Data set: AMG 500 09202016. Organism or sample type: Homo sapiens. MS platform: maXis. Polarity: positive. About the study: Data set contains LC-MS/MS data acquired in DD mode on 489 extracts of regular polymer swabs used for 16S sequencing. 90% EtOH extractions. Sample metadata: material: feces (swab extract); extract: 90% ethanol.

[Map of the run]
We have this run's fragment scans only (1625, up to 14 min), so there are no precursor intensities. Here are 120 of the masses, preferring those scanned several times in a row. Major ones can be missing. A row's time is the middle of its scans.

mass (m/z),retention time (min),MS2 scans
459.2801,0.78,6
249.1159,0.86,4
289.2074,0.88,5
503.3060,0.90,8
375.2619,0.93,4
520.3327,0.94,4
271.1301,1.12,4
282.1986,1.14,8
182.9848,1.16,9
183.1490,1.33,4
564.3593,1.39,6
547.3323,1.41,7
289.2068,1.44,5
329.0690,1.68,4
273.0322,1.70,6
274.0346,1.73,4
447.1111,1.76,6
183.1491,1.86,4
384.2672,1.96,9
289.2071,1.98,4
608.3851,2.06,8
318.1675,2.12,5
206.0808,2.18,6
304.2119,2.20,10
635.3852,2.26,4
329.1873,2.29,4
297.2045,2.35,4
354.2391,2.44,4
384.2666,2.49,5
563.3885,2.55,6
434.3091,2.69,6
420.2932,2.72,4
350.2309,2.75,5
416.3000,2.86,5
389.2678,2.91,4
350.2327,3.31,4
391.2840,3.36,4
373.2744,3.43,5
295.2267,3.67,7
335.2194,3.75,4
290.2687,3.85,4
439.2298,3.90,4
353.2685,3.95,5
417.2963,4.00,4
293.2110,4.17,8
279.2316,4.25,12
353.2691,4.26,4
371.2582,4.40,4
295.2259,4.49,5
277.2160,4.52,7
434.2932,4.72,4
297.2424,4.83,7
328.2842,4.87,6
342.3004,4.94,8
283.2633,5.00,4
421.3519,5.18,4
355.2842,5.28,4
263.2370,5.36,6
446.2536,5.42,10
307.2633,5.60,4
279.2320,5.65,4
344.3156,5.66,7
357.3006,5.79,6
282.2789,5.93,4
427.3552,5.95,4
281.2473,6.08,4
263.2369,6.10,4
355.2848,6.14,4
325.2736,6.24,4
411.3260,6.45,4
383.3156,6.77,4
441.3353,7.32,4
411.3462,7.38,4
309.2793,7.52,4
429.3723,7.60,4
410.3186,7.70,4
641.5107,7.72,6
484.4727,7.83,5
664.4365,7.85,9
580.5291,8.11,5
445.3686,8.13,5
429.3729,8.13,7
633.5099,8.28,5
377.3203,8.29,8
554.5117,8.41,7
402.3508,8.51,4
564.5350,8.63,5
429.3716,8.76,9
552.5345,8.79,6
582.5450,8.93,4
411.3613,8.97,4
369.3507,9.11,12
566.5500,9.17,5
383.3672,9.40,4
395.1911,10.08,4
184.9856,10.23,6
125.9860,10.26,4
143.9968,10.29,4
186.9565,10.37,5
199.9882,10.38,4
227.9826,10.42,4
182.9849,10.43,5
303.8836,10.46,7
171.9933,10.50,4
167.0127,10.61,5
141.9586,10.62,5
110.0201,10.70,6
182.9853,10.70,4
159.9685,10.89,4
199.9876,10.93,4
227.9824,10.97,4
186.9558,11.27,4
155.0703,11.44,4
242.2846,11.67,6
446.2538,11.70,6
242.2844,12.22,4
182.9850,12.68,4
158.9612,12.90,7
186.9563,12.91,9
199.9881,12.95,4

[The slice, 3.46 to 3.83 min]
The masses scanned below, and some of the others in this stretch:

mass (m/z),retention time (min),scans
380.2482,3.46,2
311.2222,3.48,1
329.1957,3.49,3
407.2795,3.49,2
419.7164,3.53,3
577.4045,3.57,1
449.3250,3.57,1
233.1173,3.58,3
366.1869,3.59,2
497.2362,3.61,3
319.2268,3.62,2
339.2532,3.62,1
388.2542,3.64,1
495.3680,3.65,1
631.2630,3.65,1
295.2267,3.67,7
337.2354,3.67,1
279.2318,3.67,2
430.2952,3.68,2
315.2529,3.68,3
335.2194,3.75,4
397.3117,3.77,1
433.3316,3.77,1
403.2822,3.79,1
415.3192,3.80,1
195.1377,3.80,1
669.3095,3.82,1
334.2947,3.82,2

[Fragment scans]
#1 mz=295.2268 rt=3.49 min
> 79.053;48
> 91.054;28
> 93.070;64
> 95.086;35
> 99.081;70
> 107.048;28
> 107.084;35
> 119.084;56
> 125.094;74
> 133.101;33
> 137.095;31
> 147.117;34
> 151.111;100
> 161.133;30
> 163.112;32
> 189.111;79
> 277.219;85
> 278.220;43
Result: Composition C18H31O3+; not identified further. Estimated probability 1.00.
Assigned peaks:
  163.112 = C11H15O+
  161.133 = C12H17+
  151.111 = C10H15O+
  147.117 = C11H15+
  137.095 = C9H13O+
  133.101 = C10H13+
  119.084 = C9H11+
  107.084 = C8H11+
  107.048 = C7H7O+
  99.081 = C6H11O+
  95.086 = C7H11+
  93.070 = C7H9+
  91.054 = C7H7+
  79.053 = C6H7+

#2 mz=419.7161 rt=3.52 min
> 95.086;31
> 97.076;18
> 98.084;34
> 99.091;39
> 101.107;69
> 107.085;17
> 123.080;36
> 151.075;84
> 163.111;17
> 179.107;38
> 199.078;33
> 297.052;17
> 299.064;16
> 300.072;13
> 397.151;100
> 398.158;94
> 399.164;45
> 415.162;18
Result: By mass alone: 107.085 C8H11+, 101.107 C5H13N2+, 99.091 C5H11N2+, 97.076 C5H9N2+, 95.086 C7H11+.

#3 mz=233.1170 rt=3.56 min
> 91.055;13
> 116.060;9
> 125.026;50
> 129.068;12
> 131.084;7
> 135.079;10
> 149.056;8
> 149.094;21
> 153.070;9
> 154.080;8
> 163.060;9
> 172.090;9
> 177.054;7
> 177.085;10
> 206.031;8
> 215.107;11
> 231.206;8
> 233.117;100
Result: Composition C14H17O3+; not identified further.

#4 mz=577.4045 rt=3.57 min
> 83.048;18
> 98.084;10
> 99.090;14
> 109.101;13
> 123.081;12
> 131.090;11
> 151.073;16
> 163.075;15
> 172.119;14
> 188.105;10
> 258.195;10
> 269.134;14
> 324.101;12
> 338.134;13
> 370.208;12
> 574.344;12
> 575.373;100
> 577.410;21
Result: By mass alone: 123.081 C8H11O+, 109.101 C8H13+, 99.090 C5H11N2+.

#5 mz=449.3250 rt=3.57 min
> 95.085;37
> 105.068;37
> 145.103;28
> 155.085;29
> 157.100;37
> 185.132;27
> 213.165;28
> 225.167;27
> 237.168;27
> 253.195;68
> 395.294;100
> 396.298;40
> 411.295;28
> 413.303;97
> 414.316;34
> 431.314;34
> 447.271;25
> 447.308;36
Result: Composition C27H45O5+; not identified further.

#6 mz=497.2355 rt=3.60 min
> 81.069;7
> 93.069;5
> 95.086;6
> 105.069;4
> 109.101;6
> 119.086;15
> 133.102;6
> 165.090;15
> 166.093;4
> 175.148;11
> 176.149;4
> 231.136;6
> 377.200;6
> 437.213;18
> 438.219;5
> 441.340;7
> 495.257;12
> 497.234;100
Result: Composition C25H37O10+; not identified further. This scan alone may not settle the call. Estimated probability 0.90.
Assigned peaks:
  497.234 = C25H37O10+ precursor
  437.213 = C23H33O8+ loss of C2H4O2
  231.136 = C15H19O2+
  175.148 = C13H19+
  165.090 = C10H13O2+
  133.102 = C10H13+
  119.086 = C9H11+
  109.101 = C8H13+
  105.069 = C8H9+
  95.086 = C7H11+
  93.069 = C7H9+
  81.069 = C6H9+

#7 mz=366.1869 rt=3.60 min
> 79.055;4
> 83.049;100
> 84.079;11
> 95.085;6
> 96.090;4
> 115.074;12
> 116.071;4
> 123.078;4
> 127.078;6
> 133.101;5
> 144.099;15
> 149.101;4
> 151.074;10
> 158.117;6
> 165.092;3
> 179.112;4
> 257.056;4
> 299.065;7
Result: By mass alone: 133.101 C10H13+, 95.085 C7H11+.

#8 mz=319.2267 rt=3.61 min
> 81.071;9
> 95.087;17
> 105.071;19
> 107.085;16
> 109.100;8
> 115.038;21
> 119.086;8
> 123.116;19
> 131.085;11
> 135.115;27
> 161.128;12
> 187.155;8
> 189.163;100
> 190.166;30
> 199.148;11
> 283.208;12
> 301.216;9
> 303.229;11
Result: Composition C20H31O3+; not identified further. Estimated probability 1.00.
Assigned peaks:
  301.216 = C20H29O2+ loss of H2O
  199.148 = C15H19+
  189.163 = C14H21+
  135.115 = C10H15+
  131.085 = C10H11+
  123.116 = C9H15+
  119.086 = C9H11+
  115.038 = C5H7O3+
  109.100 = C8H13+
  107.085 = C8H11+
  105.071 = C8H9+
  81.071 = C6H9+

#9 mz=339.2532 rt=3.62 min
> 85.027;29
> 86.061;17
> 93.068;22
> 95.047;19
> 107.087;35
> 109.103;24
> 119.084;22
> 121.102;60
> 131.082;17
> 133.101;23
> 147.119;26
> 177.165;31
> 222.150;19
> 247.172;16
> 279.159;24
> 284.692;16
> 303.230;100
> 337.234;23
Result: By mass alone: 133.101 C10H13+, 86.061 C4H8NO+.

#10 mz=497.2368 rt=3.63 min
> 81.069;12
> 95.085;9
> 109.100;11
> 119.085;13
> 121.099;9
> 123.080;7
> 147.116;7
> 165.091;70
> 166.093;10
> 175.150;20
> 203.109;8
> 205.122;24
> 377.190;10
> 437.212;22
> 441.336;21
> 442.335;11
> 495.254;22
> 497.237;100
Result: Composition C25H37O10+; not identified further. Estimated probability 0.93.
Assigned peaks:
  497.237 = C25H37O10+ precursor
  205.122 = C13H17O2+
  165.091 = C10H13O2+
  147.116 = C11H15+
  123.080 = C8H11O+
  119.085 = C9H11+
  109.100 = C8H13+
  95.085 = C7H11+
  81.069 = C6H9+

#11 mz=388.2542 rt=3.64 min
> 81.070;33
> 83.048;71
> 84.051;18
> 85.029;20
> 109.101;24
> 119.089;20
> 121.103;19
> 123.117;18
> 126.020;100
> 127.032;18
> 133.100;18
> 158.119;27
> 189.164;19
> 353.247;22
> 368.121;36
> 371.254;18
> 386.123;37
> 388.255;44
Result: By mass alone: 123.117 C9H15+, 109.101 C8H13+, 85.029 C4H5O2+, 81.070 C6H9+.

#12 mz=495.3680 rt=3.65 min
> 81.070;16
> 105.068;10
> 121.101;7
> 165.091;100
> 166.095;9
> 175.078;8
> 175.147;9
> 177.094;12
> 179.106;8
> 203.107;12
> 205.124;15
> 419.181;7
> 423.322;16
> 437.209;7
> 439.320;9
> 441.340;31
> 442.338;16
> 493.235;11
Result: Tentative composition C29H51O6+. Estimated probability 0.85.
Assigned peaks:
  423.322 = C29H43O2+
  203.107 = C13H15O2+
  179.106 = C11H15O2+
  175.147 = C13H19+
  165.091 = C10H13O2+
  121.101 = C9H13+
  81.070 = C6H9+

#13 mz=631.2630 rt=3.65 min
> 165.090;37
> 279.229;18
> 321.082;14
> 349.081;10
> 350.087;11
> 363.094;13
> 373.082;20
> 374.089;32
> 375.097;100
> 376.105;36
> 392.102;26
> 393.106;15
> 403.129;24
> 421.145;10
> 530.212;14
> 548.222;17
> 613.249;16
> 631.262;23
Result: Mass differences fit H2O to 613.249. Tentative formulas, best first: C33H40N2NaO9+ 0.13.

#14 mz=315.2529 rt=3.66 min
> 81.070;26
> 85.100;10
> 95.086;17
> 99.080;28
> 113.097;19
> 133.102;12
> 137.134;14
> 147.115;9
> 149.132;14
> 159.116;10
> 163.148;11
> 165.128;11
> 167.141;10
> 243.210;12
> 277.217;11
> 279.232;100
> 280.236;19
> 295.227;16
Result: Tentative composition C18H35O4+. Estimated probability 0.79.
Assigned peaks:
  279.232 = C18H31O2+ loss of 2 H2O
  243.210 = C18H27+
  165.128 = C11H17O+
  163.148 = C12H19+
  159.116 = C12H15+
  149.132 = C11H17+
  147.115 = C11H15+
  113.097 = C7H13O+
  99.080 = C6H11O+
  95.086 = C7H11+
  85.100 = C6H13+
  81.070 = C6H9+

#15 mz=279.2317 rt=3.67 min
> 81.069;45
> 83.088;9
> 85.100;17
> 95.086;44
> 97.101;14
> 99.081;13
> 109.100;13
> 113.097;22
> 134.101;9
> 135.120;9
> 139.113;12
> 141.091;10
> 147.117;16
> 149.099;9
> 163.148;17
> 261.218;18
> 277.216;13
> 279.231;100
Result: Composition C18H31O2+; not identified further. Estimated probability 1.00.
Assigned peaks:
  279.231 = C18H31O2+ precursor
  163.148 = C12H19+
  147.117 = C11H15+
  141.091 = C8H13O2+
  113.097 = C7H13O+
  109.100 = C8H13+
  99.081 = C6H11O+
  97.101 = C7H13+
  95.086 = C7H11+
  85.100 = C6H13+
  81.069 = C6H9+

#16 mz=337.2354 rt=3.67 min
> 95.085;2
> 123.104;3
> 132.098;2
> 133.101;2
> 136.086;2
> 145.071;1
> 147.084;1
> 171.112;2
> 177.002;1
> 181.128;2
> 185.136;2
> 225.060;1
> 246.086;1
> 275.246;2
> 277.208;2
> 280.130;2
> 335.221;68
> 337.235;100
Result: Tentative composition C18H34NaO4+. This ion alone may not settle the call.

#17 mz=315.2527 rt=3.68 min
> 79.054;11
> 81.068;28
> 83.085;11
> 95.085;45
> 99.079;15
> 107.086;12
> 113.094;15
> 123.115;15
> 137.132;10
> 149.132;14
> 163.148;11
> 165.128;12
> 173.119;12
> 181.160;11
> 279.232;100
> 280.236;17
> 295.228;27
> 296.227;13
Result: Tentatively the lipid FA 18:1;O2 (C18H34O4, [M+H]+). Estimated probability 0.56.
Assigned peaks:
  279.232 = C18H31O2+ loss of 2 H2O
  165.128 = C11H17O+
  163.148 = C12H19+
  149.132 = C11H17+
  137.132 = C10H17+
  107.086 = C8H11+
  99.079 = C6H11O+
  95.085 = C7H11+
  83.085 = C6H11+
  79.054 = C6H7+

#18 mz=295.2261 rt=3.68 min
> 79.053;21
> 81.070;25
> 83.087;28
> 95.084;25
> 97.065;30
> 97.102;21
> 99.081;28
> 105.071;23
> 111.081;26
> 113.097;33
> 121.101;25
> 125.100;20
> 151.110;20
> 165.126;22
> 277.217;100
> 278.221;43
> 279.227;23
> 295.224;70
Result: Composition C18H31O3+; not identified further. Estimated probability 1.00.
Assigned peaks:
  295.224 = C18H31O3+ precursor
  277.217 = C18H29O2+ loss of H2O
  165.126 = C11H17O+
  121.101 = C9H13+
  113.097 = C7H13O+
  111.081 = C7H11O+
  99.081 = C6H11O+
  97.102 = C7H13+
  97.065 = C6H9O+
  95.084 = C7H11+
  81.070 = C6H9+

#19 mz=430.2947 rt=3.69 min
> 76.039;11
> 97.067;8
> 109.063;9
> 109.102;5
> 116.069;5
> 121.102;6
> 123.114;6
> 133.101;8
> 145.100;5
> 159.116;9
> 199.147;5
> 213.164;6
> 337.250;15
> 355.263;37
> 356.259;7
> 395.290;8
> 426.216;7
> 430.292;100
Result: C26H40NO4+; most likely C26H39NO4 as [M+H]+. No structure assigned. Estimated probability 0.83. Likely class: Steroids and steroid derivatives.
Assigned peaks:
  430.292 = C26H40NO4+ precursor
  356.259 = C23H34NO2+ loss of C3H6O2
  355.263 = C24H35O2+ loss of C2H5NO2
  337.250 = C24H33O+ loss of C2H7NO3
  213.164 = C16H21+
  199.147 = C15H19+
  159.116 = C12H15+
  145.100 = C11H13+
  133.101 = C10H13+
  121.102 = C9H13+
  109.102 = C8H13+
  76.039 = C2H6NO2+
Candidates for C26H39NO4 [M+H]+, with the chance of each:
  CC(CCC(=O)NCC(=O)O)C1CCC2C3CCC4=CC(=O)CCC4(C)C3CCC12C (in silico) (0.22)
  not listed (0.78)

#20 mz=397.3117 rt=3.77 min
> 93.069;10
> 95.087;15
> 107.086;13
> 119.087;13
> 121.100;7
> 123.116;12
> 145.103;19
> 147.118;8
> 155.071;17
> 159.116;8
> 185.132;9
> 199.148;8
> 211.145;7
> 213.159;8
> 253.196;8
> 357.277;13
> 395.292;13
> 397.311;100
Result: Tentative composition C27H41O2+.

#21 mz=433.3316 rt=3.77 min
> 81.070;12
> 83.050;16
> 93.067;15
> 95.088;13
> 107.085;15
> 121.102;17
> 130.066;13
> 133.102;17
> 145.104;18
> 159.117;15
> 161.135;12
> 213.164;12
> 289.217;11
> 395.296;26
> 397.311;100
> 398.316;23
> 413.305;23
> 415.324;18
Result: Composition C27H45O4+; not identified further. Estimated probability 0.99. Likely class: Steroids and steroid derivatives.
Assigned peaks:
  397.311 = C27H41O2+ loss of 2 H2O
  289.217 = C19H29O2+
  213.164 = C16H21+
  159.117 = C12H15+
  121.102 = C9H13+
  107.085 = C8H11+
  83.050 = C5H7O+
  81.070 = C6H9+

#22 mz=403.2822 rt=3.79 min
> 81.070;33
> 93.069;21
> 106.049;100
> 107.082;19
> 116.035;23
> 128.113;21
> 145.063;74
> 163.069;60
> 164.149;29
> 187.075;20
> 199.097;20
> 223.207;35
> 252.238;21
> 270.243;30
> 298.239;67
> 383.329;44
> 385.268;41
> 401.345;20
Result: By mass alone: 106.049 C3H8NO3+, 81.070 C6H9+.

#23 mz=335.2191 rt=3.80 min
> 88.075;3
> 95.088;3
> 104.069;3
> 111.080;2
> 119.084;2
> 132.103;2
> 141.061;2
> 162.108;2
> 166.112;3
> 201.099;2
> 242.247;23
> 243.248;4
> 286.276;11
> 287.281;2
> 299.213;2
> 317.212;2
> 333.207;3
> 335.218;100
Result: Tentative composition C20H31O4+. This scan alone may not settle the call.

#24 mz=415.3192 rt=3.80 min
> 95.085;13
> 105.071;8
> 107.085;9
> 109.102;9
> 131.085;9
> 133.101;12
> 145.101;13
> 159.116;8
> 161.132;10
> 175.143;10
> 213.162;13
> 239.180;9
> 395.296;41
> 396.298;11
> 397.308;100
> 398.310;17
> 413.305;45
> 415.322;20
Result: Composition C27H43O3+; not identified further. Estimated probability 1.00. Likely class: Steroids and steroid derivatives.
Assigned peaks:
  415.322 = C27H43O3+ precursor
  397.308 = C27H41O2+ loss of H2O
  239.180 = C18H23+
  213.162 = C16H21+
  161.132 = C12H17+
  159.116 = C12H15+
  145.101 = C11H13+
  133.101 = C10H13+
  131.085 = C10H11+
  109.102 = C8H13+
  107.085 = C8H11+
  105.071 = C8H9+
  95.085 = C7H11+

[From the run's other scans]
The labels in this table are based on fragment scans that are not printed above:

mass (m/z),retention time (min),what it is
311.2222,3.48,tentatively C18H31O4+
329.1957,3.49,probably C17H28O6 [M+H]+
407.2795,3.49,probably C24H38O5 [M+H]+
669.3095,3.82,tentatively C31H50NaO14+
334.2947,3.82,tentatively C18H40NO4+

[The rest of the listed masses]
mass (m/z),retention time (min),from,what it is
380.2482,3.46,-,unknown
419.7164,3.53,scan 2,unknown
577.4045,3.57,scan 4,unknown
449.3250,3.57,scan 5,probably C27H45O5+
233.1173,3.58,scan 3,probably C14H17O3+
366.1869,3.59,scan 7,unknown
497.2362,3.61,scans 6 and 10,probably C25H37O10+
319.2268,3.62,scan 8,C20H31O3+
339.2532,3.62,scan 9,unknown
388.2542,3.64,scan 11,unknown
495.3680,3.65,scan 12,tentatively C29H51O6+
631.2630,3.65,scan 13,unknown
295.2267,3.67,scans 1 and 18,C18H31O3+
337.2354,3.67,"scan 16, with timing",probably [M+Na]+ of the molecule that gives 315.2529 (tentatively FA 18:1;O2)
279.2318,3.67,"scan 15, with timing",probably [M+H-2H2O]+ of the molecule that gives 315.2529 (tentatively FA 18:1;O2)
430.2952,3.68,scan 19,probably C26H39NO4 [M+H]+
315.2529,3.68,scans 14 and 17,"tentatively FA 18:1;O2, C18H34O4 [M+H]+"
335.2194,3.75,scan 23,tentatively C20H31O4+
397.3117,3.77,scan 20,tentatively C27H41O2+
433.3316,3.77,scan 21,C27H45O4+
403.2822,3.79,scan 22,unknown
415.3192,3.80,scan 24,C27H43O3+
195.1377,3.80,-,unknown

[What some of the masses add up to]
- At 3.68 min, 3 masses probably come from one molecule, tentatively FA 18:1;O2 (C18H34O4): 315.2529 [M+H]+, 337.2354 [M+Na]+ and 279.2318 [M+H-2H2O]+.